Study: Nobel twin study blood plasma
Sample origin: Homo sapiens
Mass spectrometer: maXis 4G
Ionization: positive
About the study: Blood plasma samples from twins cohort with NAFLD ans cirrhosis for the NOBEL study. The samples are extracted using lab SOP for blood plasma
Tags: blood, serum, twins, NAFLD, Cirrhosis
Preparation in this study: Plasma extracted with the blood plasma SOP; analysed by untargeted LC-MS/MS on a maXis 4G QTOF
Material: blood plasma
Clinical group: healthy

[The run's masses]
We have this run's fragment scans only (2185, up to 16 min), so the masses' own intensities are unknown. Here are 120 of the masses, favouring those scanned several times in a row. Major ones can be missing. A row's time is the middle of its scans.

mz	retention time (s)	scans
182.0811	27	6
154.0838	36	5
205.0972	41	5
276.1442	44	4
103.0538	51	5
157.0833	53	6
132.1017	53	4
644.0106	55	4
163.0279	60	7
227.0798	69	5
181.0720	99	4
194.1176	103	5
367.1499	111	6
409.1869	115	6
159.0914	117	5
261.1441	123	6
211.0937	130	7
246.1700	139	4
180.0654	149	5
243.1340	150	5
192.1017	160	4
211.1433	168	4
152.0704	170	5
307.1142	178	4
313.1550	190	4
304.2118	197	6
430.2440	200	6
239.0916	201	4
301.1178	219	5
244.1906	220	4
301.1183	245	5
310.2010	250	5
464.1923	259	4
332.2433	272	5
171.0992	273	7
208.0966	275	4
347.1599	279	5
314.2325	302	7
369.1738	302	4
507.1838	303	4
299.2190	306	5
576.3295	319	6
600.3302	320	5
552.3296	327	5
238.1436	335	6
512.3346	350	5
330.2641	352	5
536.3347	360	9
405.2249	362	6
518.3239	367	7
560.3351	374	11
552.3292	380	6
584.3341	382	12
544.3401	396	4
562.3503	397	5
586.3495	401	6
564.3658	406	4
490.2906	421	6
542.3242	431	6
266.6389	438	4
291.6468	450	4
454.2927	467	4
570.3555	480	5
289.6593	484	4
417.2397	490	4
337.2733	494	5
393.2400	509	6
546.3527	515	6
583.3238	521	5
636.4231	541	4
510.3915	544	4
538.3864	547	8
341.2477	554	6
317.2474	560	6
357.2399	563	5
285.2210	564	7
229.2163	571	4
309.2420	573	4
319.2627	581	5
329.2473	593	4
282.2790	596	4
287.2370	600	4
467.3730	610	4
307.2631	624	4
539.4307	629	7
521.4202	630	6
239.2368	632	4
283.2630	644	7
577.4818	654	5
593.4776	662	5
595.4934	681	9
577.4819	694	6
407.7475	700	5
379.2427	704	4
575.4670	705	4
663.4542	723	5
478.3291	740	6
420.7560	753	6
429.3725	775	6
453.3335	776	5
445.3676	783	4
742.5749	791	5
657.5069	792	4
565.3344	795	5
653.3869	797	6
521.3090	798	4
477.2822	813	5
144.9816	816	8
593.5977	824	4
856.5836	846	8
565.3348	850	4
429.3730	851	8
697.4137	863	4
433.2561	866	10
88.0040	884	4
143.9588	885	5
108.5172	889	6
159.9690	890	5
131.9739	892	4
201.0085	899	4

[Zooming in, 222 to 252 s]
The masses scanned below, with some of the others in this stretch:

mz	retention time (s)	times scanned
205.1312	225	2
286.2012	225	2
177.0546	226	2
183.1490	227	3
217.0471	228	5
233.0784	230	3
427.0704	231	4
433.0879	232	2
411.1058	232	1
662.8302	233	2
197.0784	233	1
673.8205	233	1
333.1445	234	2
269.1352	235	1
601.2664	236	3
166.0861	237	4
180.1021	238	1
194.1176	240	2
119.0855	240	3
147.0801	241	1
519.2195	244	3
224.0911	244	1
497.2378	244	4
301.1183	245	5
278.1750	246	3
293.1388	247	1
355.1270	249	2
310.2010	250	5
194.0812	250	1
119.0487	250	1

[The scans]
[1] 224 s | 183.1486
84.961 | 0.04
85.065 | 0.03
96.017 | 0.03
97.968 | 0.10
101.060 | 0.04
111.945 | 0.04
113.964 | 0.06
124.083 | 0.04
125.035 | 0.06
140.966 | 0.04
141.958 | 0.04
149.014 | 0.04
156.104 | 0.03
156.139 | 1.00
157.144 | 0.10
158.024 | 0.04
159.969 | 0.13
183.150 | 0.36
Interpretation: Ion formula C10H19N2O+; adduct and structure open. A better scan would help confirm this.

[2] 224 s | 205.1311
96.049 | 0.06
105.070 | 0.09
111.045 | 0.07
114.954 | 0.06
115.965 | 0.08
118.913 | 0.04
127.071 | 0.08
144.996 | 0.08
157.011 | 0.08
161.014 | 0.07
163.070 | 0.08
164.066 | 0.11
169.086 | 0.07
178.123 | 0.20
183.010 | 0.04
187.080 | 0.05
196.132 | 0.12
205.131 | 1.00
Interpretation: Ion formula C10H18N2NaO+; adduct and structure open. A better scan would help confirm this.

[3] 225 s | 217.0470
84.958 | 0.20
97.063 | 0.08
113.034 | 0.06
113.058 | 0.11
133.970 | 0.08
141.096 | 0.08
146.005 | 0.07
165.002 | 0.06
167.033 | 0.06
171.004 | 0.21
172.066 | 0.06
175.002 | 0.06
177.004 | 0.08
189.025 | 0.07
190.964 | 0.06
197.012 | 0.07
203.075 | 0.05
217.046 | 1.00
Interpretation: Best ion formula, uncertain: C10H10NaO4+. Another ion of the same compound would help confirm this.

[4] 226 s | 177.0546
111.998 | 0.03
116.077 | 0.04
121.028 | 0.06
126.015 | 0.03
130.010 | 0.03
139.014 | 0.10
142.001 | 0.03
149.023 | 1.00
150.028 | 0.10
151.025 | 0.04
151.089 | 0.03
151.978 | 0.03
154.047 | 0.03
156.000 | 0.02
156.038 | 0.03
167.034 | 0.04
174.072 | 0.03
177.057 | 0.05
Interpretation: Best ion formula, uncertain: C10H9O3+. Possibly formed in the source.
Peaks: 121.028 C7H5O2+ loss of C3H4O; 149.023 C8H5O3+ loss of C2H4

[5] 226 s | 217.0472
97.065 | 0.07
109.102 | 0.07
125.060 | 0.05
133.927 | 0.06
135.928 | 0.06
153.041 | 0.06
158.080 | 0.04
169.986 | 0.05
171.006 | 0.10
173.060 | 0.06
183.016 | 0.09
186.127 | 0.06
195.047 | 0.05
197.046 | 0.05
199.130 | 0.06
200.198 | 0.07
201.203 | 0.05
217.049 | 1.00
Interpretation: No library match. No confident formula. Neutral losses: C2H6O to 171.006. By mass alone: 97.065 C6H9O+.

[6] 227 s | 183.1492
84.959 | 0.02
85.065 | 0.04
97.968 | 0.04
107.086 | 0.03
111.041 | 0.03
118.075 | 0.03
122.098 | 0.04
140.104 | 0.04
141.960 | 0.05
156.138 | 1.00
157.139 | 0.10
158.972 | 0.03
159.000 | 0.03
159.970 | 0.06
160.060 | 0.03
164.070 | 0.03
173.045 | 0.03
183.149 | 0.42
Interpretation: Likely formula C10H18N2O ([M+H]+, ion C10H19N2O+). A better scan would help confirm this.
Peaks: 156.138 C9H18NO+ loss of HCN; 183.149 C10H19N2O+ precursor

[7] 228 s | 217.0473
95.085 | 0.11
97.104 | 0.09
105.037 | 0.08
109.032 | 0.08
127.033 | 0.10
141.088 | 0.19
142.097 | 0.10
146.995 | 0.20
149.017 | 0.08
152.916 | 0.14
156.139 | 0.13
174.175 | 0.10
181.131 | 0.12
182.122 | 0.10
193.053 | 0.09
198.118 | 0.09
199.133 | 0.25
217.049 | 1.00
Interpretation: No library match. No confident formula.

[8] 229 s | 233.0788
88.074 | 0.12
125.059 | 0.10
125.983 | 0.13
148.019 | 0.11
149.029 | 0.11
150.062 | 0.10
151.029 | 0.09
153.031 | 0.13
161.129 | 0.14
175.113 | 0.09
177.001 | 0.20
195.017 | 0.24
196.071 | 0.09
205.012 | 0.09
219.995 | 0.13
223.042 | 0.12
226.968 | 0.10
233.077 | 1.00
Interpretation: Best ion formula, uncertain: C11H14NaO4+. Another ion of the same compound would help confirm this.

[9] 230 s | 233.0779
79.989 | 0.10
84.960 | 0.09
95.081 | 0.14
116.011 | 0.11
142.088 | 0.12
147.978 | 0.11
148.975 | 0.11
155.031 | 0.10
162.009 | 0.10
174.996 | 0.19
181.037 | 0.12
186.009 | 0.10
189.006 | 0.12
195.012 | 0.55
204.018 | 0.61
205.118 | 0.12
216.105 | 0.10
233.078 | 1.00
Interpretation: Best ion formula, uncertain: C11H14NaO4+. Another ion of the same compound would help confirm this. Some main peaks are unassigned, so the spectrum may be mixed.

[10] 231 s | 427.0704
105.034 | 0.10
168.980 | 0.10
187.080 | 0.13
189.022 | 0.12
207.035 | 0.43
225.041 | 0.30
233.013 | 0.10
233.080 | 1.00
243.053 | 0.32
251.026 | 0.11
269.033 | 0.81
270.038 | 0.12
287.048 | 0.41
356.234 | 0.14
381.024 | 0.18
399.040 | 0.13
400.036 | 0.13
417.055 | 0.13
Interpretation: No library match. No confident formula.

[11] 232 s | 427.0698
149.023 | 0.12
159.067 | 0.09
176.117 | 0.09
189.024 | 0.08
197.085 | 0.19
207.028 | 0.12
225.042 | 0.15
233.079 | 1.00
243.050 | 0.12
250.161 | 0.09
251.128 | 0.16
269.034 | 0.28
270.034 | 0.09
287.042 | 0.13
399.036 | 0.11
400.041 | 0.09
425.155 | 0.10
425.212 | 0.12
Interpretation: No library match. No confident formula. By mass alone: 159.067 C8H7N4+, 149.023 C8H5O3+.

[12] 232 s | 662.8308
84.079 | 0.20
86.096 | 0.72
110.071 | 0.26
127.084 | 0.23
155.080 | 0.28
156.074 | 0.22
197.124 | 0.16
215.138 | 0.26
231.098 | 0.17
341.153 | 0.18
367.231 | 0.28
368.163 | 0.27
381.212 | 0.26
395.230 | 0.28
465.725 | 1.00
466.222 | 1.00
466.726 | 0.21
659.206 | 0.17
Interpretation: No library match. No confident formula. By mass alone: 110.071 C5H8N3+, 86.096 C5H12N+.

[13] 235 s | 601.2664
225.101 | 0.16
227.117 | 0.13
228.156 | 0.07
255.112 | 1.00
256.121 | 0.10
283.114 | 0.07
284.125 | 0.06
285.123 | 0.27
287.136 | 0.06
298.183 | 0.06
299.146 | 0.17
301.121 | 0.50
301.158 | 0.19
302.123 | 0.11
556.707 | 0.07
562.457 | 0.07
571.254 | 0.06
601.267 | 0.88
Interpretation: Best ion formula, uncertain: C33H37N4O7+. A better scan would help confirm this.
Peaks: 225.101 C14H13N2O+; 227.117 C14H15N2O+; 255.112 C15H15N2O2+; 256.121 C15H16N2O2+•; 285.123 C16H17N2O3+; 299.146 C13H21N3O5+•; 301.121 C21H17O2+; 301.158 C22H21O+; 571.254 C32H35N4O6+ loss of CH2O; 601.267 C33H37N4O7+ precursor

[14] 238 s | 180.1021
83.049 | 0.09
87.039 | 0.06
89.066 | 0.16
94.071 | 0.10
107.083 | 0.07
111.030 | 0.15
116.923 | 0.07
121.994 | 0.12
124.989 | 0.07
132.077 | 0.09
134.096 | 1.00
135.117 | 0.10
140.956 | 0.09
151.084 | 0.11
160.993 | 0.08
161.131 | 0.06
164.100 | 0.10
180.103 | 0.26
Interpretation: Likely formula C10H13NO2 ([M+H]+, ion C10H14NO2+).
Peaks: 83.049 C5H7O+ loss of C5H7NO; 134.096 C9H12N+ loss of CH2O2; 180.103 C10H14NO2+ precursor
Structure candidates for C10H13NO2 [M+H]+, most likely first: 0.19 fusaric acid, CCCCc1ccc(C(=O)O)nc1; 0.81 other

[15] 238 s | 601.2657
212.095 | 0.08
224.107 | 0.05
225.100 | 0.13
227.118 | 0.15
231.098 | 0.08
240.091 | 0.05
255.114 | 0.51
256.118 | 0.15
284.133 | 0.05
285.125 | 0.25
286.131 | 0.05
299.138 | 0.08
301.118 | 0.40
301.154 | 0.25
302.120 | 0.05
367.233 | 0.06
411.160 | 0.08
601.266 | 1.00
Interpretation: Likely formula C33H36N4O7 ([M+H]+, ion C33H37N4O7+). Likely class: Tetrapyrroles and derivatives.
Peaks: 224.107 C15H14NO+; 227.118 C14H15N2O+; 285.125 C19H15N3+•; 299.138 C17H19N2O3+; 301.118 C16H17N2O4+; 301.154 C17H21N2O3+; 411.160 C30H21NO+•; 601.266 C33H37N4O7+ precursor

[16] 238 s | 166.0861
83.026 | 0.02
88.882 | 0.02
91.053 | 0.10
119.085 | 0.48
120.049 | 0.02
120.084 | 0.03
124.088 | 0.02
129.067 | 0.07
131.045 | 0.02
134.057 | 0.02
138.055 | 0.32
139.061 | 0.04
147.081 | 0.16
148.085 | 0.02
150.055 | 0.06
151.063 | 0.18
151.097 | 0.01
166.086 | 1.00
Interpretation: Best ion formula, uncertain: C9H12NO2+. A better scan would help confirm this.

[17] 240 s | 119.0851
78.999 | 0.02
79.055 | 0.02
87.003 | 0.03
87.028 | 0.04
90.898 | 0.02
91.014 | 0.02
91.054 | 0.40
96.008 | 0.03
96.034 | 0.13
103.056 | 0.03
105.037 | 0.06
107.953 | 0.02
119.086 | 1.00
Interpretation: Best ion formula, uncertain: C9H11+.
Peaks: 79.055 C6H7+ loss of C3H4; 91.054 C7H7+ loss of C2H4; 119.086 C9H11+ precursor

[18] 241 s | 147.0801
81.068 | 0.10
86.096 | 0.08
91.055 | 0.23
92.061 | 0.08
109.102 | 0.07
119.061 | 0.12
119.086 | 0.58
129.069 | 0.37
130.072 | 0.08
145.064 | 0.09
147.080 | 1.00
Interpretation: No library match. No confident formula. Neutral losses: H2O to 129.069, CO to 119.086. By mass alone: 86.096 C5H12N+.

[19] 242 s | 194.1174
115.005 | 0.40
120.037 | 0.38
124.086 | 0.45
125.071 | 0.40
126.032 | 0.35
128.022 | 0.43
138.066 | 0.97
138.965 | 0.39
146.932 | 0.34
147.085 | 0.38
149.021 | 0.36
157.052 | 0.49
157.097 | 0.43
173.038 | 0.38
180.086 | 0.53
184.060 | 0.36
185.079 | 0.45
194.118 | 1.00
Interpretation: Best ion formula, uncertain: C11H16NO2+. Some main peaks are unassigned, so the spectrum may be mixed.

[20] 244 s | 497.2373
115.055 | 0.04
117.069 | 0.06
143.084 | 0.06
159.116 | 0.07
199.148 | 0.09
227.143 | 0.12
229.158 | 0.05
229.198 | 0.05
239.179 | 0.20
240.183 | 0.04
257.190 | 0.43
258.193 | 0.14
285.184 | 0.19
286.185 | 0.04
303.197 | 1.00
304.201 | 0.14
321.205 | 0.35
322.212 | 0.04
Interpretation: Likely formula C25H36O10 ([M+H]+, ion C25H37O10+).
Peaks: 117.069 C9H9+; 143.084 C11H11+; 159.116 C12H15+; 199.148 C15H19+; 227.143 C16H19O+; 229.158 C16H21O+; 239.179 C18H23+; 257.190 C18H25O+; 285.184 C19H25O2+; 321.205 C19H29O4+ loss of C6H8O6

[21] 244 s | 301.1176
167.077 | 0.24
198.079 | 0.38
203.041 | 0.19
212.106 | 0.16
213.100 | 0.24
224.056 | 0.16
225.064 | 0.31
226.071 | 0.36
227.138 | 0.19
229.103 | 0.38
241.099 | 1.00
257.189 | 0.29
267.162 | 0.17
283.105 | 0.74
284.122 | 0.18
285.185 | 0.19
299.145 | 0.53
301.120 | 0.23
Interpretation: Best ion formula, uncertain: C16H17N2O4+.

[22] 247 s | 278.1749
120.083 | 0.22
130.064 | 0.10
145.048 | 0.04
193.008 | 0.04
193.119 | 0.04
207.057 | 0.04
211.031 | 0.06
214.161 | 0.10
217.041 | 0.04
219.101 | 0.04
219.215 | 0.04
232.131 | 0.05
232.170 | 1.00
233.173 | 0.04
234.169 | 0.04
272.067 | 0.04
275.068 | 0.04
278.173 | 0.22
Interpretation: Likely formula C16H23NO3 ([M+H]+, ion C16H24NO3+).
Peaks: 219.101 C13H15O3+ loss of C3H9N; 232.170 C15H22NO+ loss of CH2O2; 278.173 C16H24NO3+ precursor

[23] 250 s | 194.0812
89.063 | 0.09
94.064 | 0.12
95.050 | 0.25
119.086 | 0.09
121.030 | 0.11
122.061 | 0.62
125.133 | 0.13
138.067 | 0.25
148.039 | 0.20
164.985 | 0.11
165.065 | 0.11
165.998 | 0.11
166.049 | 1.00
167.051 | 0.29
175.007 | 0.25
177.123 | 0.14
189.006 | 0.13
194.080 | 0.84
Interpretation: Likely formula C10H11NO3 ([M+H]+, ion C10H12NO3+).
Peaks: 95.050 C6H7O+ loss of C4H5NO2; 119.086 C9H11+ loss of CHNO3; 122.061 C7H8NO+ loss of C3H4O2; 138.067 C8H10O2+•; 148.039 C8H6NO2+ loss of C2H6O; 166.049 C8H8NO3+ loss of C2H4; 194.080 C10H12NO3+ precursor

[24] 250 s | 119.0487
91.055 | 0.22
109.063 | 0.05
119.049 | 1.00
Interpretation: Likely formula C8H6O ([M+H]+, ion C8H7O+).
Peaks: 91.055 C7H7+ loss of CO; 119.049 C8H7O+ precursor
Structure candidates for C8H6O [M+H]+, most likely first: 0.11 Benzofuran, c1ccc2occc2c1; 0.89 other

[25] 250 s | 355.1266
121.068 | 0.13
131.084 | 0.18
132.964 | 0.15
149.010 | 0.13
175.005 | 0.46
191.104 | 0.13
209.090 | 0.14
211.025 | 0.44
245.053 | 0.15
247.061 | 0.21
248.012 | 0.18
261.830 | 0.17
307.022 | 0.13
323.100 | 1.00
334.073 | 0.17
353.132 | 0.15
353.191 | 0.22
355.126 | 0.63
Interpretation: Best ion formula, uncertain: C17H20N2NaO5+. A better scan would help confirm this.

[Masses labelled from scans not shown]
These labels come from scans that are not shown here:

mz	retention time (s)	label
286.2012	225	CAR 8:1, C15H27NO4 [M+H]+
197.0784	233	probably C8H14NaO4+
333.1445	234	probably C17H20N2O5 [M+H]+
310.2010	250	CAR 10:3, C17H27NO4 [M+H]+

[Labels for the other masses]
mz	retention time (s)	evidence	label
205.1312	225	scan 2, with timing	probably [M+Na]+ of the molecule that gives 183.1490 (C10H18N2O)
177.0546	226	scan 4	tentatively C10H9O3+
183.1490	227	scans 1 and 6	probably C10H18N2O [M+H]+
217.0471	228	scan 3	tentatively C10H10NaO4+
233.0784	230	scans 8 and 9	tentatively C11H14NaO4+
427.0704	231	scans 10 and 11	not assigned
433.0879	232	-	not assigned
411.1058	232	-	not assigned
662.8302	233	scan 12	not assigned
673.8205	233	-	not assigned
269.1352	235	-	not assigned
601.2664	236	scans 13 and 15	probably C33H36N4O7 [M+H]+
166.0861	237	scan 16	tentatively C9H12NO2+
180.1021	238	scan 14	probably C10H13NO2 [M+H]+
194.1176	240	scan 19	tentatively C11H16NO2+ (the spectrum may be mixed)
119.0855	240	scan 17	tentatively C9H11+
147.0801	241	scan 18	not assigned
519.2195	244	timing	probably [M+Na]+ of the molecule that gives 497.2378 (C25H36O10)
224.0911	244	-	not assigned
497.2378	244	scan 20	probably C25H36O10 [M+H]+
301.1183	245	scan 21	tentatively C16H17N2O4+
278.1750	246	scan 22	probably C16H23NO3 [M+H]+
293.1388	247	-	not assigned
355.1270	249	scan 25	tentatively C17H20N2NaO5+
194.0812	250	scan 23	probably C10H11NO3 [M+H]+
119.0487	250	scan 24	probably C8H6O [M+H]+

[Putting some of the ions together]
- At 227 s, 2 masses probably come from one molecule, C10H18N2O: 183.1490 [M+H]+ and 205.1312 [M+Na]+.
- At 244 s, 2 masses probably come from one molecule, C25H36O10: 497.2378 [M+H]+ and 519.2195 [M+Na]+.